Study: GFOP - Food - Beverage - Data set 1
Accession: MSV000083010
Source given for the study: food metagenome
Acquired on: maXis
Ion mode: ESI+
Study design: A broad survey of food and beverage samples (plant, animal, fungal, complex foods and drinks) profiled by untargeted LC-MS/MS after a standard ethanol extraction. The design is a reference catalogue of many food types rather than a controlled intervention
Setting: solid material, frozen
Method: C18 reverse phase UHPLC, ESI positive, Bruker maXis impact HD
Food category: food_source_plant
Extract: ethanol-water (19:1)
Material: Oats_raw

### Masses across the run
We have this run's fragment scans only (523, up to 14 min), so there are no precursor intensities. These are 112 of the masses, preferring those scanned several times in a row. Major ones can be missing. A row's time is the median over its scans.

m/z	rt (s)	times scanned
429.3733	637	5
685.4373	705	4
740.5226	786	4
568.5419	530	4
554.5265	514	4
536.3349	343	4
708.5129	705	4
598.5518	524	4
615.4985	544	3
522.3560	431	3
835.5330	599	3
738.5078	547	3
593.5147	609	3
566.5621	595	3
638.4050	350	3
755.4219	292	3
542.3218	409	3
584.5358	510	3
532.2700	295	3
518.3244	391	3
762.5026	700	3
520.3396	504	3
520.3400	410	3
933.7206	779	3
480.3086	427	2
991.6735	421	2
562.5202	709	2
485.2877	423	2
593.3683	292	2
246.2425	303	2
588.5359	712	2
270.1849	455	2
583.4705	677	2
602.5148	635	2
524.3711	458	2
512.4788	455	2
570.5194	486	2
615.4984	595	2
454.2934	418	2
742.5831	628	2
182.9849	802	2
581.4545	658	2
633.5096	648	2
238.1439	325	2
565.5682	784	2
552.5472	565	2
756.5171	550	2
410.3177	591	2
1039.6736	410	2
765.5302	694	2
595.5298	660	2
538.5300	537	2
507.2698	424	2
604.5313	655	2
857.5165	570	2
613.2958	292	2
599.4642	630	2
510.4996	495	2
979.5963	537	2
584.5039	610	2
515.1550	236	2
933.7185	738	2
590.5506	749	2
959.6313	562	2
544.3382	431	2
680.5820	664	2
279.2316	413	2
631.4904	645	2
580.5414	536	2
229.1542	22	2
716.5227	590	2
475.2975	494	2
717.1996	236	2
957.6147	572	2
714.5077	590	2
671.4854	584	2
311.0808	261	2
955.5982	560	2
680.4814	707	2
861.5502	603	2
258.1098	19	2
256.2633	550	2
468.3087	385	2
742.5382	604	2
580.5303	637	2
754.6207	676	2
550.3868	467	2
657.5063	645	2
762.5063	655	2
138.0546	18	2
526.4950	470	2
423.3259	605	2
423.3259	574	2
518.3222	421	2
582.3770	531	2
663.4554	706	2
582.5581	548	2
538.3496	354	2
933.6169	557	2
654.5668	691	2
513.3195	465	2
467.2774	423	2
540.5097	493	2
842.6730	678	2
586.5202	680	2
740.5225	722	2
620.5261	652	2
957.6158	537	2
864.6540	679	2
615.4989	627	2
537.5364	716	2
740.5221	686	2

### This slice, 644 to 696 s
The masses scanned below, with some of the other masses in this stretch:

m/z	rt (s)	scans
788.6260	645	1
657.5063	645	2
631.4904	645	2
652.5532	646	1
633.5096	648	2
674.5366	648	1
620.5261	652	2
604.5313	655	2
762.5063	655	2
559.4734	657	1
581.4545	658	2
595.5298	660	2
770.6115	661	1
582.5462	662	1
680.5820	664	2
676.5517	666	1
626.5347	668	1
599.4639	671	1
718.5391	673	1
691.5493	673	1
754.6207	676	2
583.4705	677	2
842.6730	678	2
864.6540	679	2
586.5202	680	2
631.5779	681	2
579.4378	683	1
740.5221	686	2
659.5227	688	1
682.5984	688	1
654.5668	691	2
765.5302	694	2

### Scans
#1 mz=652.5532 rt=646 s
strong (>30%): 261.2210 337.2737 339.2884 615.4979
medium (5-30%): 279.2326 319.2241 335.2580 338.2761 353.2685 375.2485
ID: Best ion formula, uncertain: C39H74NO6+.
Assigned peaks: 353.2685: C21H37O4+ | 339.2884: C21H39O3+ | 337.2737: C21H37O3+ | 335.2580: C21H35O3+ | 279.2326: C18H31O2+ | 261.2210: C18H29O+

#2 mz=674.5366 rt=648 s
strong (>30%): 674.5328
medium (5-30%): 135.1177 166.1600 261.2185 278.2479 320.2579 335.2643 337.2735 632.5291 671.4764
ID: Ion formula C41H72NO6+; adduct and structure open.

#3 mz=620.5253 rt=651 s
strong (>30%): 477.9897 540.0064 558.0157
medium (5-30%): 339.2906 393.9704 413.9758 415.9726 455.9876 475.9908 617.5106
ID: Best ion formula, uncertain: C38H70NO5+. Some main peaks are unassigned, so the spectrum may be mixed.

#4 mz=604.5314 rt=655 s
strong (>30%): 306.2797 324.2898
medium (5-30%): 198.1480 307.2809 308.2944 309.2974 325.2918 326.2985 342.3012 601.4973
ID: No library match. Ranked ion formulas (unconfirmed): C38H70NO4+ 0.66. The first would be C38H66O4 as [M+NH4]+. Assuming C38H70NO4+: fragment formulas: 342.3012 C20H40NO3+, 324.2898 C20H38NO2+, 308.2944 C20H38NO+, 306.2797 C20H36NO+, 198.1480 C11H20NO2+.

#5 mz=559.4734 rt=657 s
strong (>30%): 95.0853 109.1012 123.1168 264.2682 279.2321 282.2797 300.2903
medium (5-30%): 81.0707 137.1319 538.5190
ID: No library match. No confident formula. By mass alone: 137.1319 C10H17+, 123.1168 C9H15+, 109.1012 C8H13+, 95.0853 C7H11+.

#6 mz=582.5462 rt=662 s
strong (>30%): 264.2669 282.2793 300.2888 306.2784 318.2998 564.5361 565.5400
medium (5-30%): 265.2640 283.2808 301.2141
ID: Best ion formula, uncertain: C36H72NO4+. This scan alone may not settle the call.
Assigned peaks: 564.5361: C36H70NO3+ loss of H2O | 318.2998: C18H40NO3+ | 306.2784: C20H36NO+ | 300.2888: C18H38NO2+ | 282.2793: C18H36NO+

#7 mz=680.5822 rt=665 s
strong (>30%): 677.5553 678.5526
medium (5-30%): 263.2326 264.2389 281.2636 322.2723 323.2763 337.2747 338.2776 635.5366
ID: Best ion formula, uncertain: C41H78NO6+. This scan alone may not settle the call.

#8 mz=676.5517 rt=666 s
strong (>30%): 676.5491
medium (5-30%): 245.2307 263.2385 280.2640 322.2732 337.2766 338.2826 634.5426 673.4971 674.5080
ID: Ion formula C41H74NO6+; adduct and structure open. This ion alone may not settle the call.

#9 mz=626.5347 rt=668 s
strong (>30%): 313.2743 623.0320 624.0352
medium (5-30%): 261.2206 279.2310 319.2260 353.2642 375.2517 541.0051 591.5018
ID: Best ion formula, uncertain: C37H72NO6+. This ion alone may not settle the call. Some main peaks are unassigned, so the spectrum may be mixed.

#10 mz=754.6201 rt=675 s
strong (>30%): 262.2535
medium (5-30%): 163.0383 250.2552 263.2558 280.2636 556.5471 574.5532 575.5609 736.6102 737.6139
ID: Tentatively the lipid HexCer 38:2;O2 (C44H83NO8, [M+H]+).
Assigned peaks: 736.6102: C44H82NO7+ loss of H2O | 280.2636: C18H34NO+ | 262.2535: C18H32N+ | 163.0383: C9H7O3+

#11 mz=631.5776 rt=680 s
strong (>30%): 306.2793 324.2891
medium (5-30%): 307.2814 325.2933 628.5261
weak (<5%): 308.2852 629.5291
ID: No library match. Ranked ion formulas (unconfirmed): C40H75N2O3+ 0.70. The first would be C40H74N2O3 as [M+H]+. Assuming C40H75N2O3+: peaks explained: 324.2891 C20H38NO2+, 306.2793 C20H36NO+.

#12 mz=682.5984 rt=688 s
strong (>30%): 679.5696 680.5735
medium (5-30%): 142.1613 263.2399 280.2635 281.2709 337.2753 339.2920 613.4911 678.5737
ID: Best ion formula, uncertain: C41H80NO6+.

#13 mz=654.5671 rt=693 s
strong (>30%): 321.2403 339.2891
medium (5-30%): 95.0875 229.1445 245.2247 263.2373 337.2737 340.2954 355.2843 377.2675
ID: Best ion formula, uncertain: C39H76NO6+.
Assigned peaks: 355.2843: C21H39O4+ | 339.2891: C21H39O3+ | 337.2737: C21H37O3+ | 263.2373: C18H31O+

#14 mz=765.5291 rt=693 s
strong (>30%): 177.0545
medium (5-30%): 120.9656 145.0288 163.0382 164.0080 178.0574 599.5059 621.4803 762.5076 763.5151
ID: Tentatively COc1cc(C=CC(=O)OCCCCCCCCCCCCCCCCCCCCCCCCCCCCOC(=O)C=Cc2ccc(O)c(O)c2)ccc1O or a related isomer (C47H72O8, [M+H]+). Likely class: Cinnamic acids and derivatives.
Assigned peaks: 177.0545: C10H9O3+ | 163.0382: C9H7O3+ | 145.0288: C9H5O2+
Chance of each structure for C47H72O8 [M+H]+: 0.21 COc1cc(C=CC(=O)OCCCCCCCCCCCCCCCCCCCCCCCCCCCCOC(=O)C=Cc2ccc(O)c(O)c2)ccc1O | 0.05 COc1ccc(C=CC(=O)OCCCCCCCCCCCCCCCCCCCCCCCCCCCCOC(=O)C=Cc2ccc(O)c(O)c2)cc1O (in silico) | 0.74 other

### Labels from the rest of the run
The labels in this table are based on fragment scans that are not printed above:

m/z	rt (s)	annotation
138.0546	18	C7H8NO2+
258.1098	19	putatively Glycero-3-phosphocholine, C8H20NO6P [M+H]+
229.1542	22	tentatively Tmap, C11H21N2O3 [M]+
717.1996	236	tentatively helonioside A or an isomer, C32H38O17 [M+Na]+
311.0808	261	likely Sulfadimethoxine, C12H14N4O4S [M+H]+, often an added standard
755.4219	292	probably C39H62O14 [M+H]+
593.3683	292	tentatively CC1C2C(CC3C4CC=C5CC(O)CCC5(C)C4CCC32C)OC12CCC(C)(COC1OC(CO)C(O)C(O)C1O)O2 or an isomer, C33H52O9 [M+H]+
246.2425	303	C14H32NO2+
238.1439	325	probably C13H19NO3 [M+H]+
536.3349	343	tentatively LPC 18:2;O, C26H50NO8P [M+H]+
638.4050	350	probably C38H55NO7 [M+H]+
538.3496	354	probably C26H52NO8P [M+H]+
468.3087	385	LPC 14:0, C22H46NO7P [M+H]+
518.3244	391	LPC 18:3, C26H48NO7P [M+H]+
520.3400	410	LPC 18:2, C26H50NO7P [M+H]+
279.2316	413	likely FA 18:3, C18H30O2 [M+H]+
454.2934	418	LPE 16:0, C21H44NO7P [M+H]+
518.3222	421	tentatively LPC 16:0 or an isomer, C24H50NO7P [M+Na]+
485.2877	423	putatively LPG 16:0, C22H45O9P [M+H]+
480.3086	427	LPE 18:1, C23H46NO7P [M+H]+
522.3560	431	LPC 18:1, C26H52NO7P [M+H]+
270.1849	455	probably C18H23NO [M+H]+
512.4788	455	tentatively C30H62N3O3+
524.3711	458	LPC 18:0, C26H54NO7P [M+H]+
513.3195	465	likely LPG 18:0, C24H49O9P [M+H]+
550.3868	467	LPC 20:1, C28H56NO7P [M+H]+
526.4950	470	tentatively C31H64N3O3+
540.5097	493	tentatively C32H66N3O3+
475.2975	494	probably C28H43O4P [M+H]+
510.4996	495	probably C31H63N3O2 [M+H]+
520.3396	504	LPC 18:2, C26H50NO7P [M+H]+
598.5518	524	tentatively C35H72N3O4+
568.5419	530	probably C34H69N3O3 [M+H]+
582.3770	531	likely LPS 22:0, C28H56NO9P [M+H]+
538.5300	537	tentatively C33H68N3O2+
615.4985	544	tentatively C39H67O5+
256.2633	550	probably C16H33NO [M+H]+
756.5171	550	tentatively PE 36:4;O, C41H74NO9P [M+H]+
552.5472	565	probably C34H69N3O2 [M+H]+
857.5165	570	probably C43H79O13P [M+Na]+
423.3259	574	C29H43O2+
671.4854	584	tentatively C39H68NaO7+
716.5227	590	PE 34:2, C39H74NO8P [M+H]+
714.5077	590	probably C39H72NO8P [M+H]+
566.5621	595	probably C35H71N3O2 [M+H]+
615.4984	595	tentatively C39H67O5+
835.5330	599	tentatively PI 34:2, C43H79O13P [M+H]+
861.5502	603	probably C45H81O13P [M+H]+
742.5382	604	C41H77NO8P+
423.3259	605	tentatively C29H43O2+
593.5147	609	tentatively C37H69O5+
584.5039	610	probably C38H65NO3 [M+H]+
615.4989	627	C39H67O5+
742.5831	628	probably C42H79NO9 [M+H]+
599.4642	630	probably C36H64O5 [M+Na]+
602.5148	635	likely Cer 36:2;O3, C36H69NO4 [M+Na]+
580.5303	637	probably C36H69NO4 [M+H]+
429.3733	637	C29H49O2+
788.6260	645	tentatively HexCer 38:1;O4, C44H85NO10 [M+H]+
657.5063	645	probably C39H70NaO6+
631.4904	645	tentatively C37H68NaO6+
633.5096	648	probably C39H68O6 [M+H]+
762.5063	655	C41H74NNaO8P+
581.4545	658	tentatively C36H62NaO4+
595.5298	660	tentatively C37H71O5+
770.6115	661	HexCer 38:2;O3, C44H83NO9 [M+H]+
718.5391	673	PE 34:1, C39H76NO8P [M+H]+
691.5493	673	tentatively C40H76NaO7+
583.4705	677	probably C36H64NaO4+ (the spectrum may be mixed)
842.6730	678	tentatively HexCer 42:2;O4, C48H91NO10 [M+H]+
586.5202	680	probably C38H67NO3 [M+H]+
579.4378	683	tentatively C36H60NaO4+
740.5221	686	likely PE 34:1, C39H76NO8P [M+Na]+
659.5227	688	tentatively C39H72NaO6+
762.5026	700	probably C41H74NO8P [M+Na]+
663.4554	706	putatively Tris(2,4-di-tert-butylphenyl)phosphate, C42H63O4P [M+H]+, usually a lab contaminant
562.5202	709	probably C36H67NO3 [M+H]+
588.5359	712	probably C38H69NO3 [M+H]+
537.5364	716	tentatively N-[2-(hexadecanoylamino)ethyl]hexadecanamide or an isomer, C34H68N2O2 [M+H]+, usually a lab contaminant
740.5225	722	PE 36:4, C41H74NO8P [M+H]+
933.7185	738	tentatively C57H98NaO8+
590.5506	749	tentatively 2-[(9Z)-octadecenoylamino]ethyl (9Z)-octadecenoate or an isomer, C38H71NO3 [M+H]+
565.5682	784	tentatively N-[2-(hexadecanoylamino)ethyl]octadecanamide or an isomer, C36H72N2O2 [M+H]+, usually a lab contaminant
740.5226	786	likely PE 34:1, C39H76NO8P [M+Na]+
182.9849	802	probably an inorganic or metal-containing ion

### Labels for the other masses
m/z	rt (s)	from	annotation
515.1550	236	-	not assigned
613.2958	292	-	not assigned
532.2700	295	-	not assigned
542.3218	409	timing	probably [M+Na]+ of the molecule that gives 520.3400 (LPC 18:2)
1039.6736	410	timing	probably [2M+H]+ of the molecule that gives 520.3400 (LPC 18:2)
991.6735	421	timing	probably [2M+H]+ of the molecule that gives 518.3222 (tentatively LPC 16:0 or an isomer)
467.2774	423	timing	probably [M+H-H2O]+ of the molecule that gives 485.2877 (putatively LPG 16:0)
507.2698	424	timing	probably [M+Na]+ of the molecule that gives 485.2877 (putatively LPG 16:0)
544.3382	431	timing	probably [M+Na]+ of the molecule that gives 522.3560 (LPC 18:1)
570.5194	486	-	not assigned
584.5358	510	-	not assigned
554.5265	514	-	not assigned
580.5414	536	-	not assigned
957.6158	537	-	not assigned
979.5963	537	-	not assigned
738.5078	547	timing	probably [M+H-H2O]+ of the molecule that gives 756.5171 (tentatively PE 36:4;O)
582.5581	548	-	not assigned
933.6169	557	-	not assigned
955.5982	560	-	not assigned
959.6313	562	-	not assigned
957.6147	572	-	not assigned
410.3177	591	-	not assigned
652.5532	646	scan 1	tentatively C39H74NO6+
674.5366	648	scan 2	probably C41H72NO6+
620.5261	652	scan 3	tentatively C38H70NO5+ (the spectrum may be mixed)
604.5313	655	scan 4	not assigned
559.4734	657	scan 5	not assigned
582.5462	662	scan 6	tentatively C36H72NO4+
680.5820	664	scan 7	tentatively C41H78NO6+
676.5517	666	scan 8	probably C41H74NO6+
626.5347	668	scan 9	tentatively C37H72NO6+ (the spectrum may be mixed)
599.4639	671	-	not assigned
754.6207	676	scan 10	tentatively HexCer 38:2;O2, C44H83NO8 [M+H]+
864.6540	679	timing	probably [M+Na]+ of the molecule that gives 842.6730 (tentatively HexCer 42:2;O4)
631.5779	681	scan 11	not assigned
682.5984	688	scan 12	tentatively C41H80NO6+
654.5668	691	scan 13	tentatively C39H76NO6+
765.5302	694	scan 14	tentatively COc1cc(C=CC(=O)OCCCCCCCCCCCCCCCCCCCCCCCCCCCCOC(=O)C=Cc2ccc(O)c(O)c2)ccc1O or an isomer, C47H72O8 [M+H]+
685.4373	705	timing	probably [M+Na]+ of the molecule that gives 663.4554 (putatively Tris(2,4-di-tert-butylphenyl)phosphate), usually a lab contaminant
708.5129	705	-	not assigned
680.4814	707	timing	probably [M+NH4]+ of the molecule that gives 663.4554 (putatively Tris(2,4-di-tert-butylphenyl)phosphate), usually a lab contaminant
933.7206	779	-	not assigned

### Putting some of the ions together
- At 410 s, 3 masses probably come from one molecule, LPC 18:2 (C26H50NO7P): 520.3400 [M+H]+, 542.3218 [M+Na]+ and 1039.6736 [2M+H]+.
- At 421 s, 2 masses probably come from one molecule, tentatively LPC 16:0 or an isomer (C24H50NO7P): 518.3222 [M+Na]+ and 991.6735 [2M+H]+.
- At 423 s, 3 masses probably come from one molecule, putatively LPG 16:0 (C22H45O9P): 485.2877 [M+H]+, 507.2698 [M+Na]+ and 467.2774 [M+H-H2O]+.
- At 431 s, 2 masses probably come from one molecule, LPC 18:1 (C26H52NO7P): 522.3560 [M+H]+ and 544.3382 [M+Na]+.
- At 550 s, 2 masses probably come from one molecule, tentatively PE 36:4;O (C41H74NO9P): 756.5171 [M+H]+ and 738.5078 [M+H-H2O]+.
- At 678 s, 2 masses probably come from one molecule, tentatively HexCer 42:2;O4 (C48H91NO10): 842.6730 [M+H]+ and 864.6540 [M+Na]+.
- At 706 s, 3 masses probably come from one molecule, putatively Tris(2,4-di-tert-butylphenyl)phosphate (C42H63O4P), usually a lab contaminant: 663.4554 [M+H]+, 685.4373 [M+Na]+ and 680.4814 [M+NH4]+.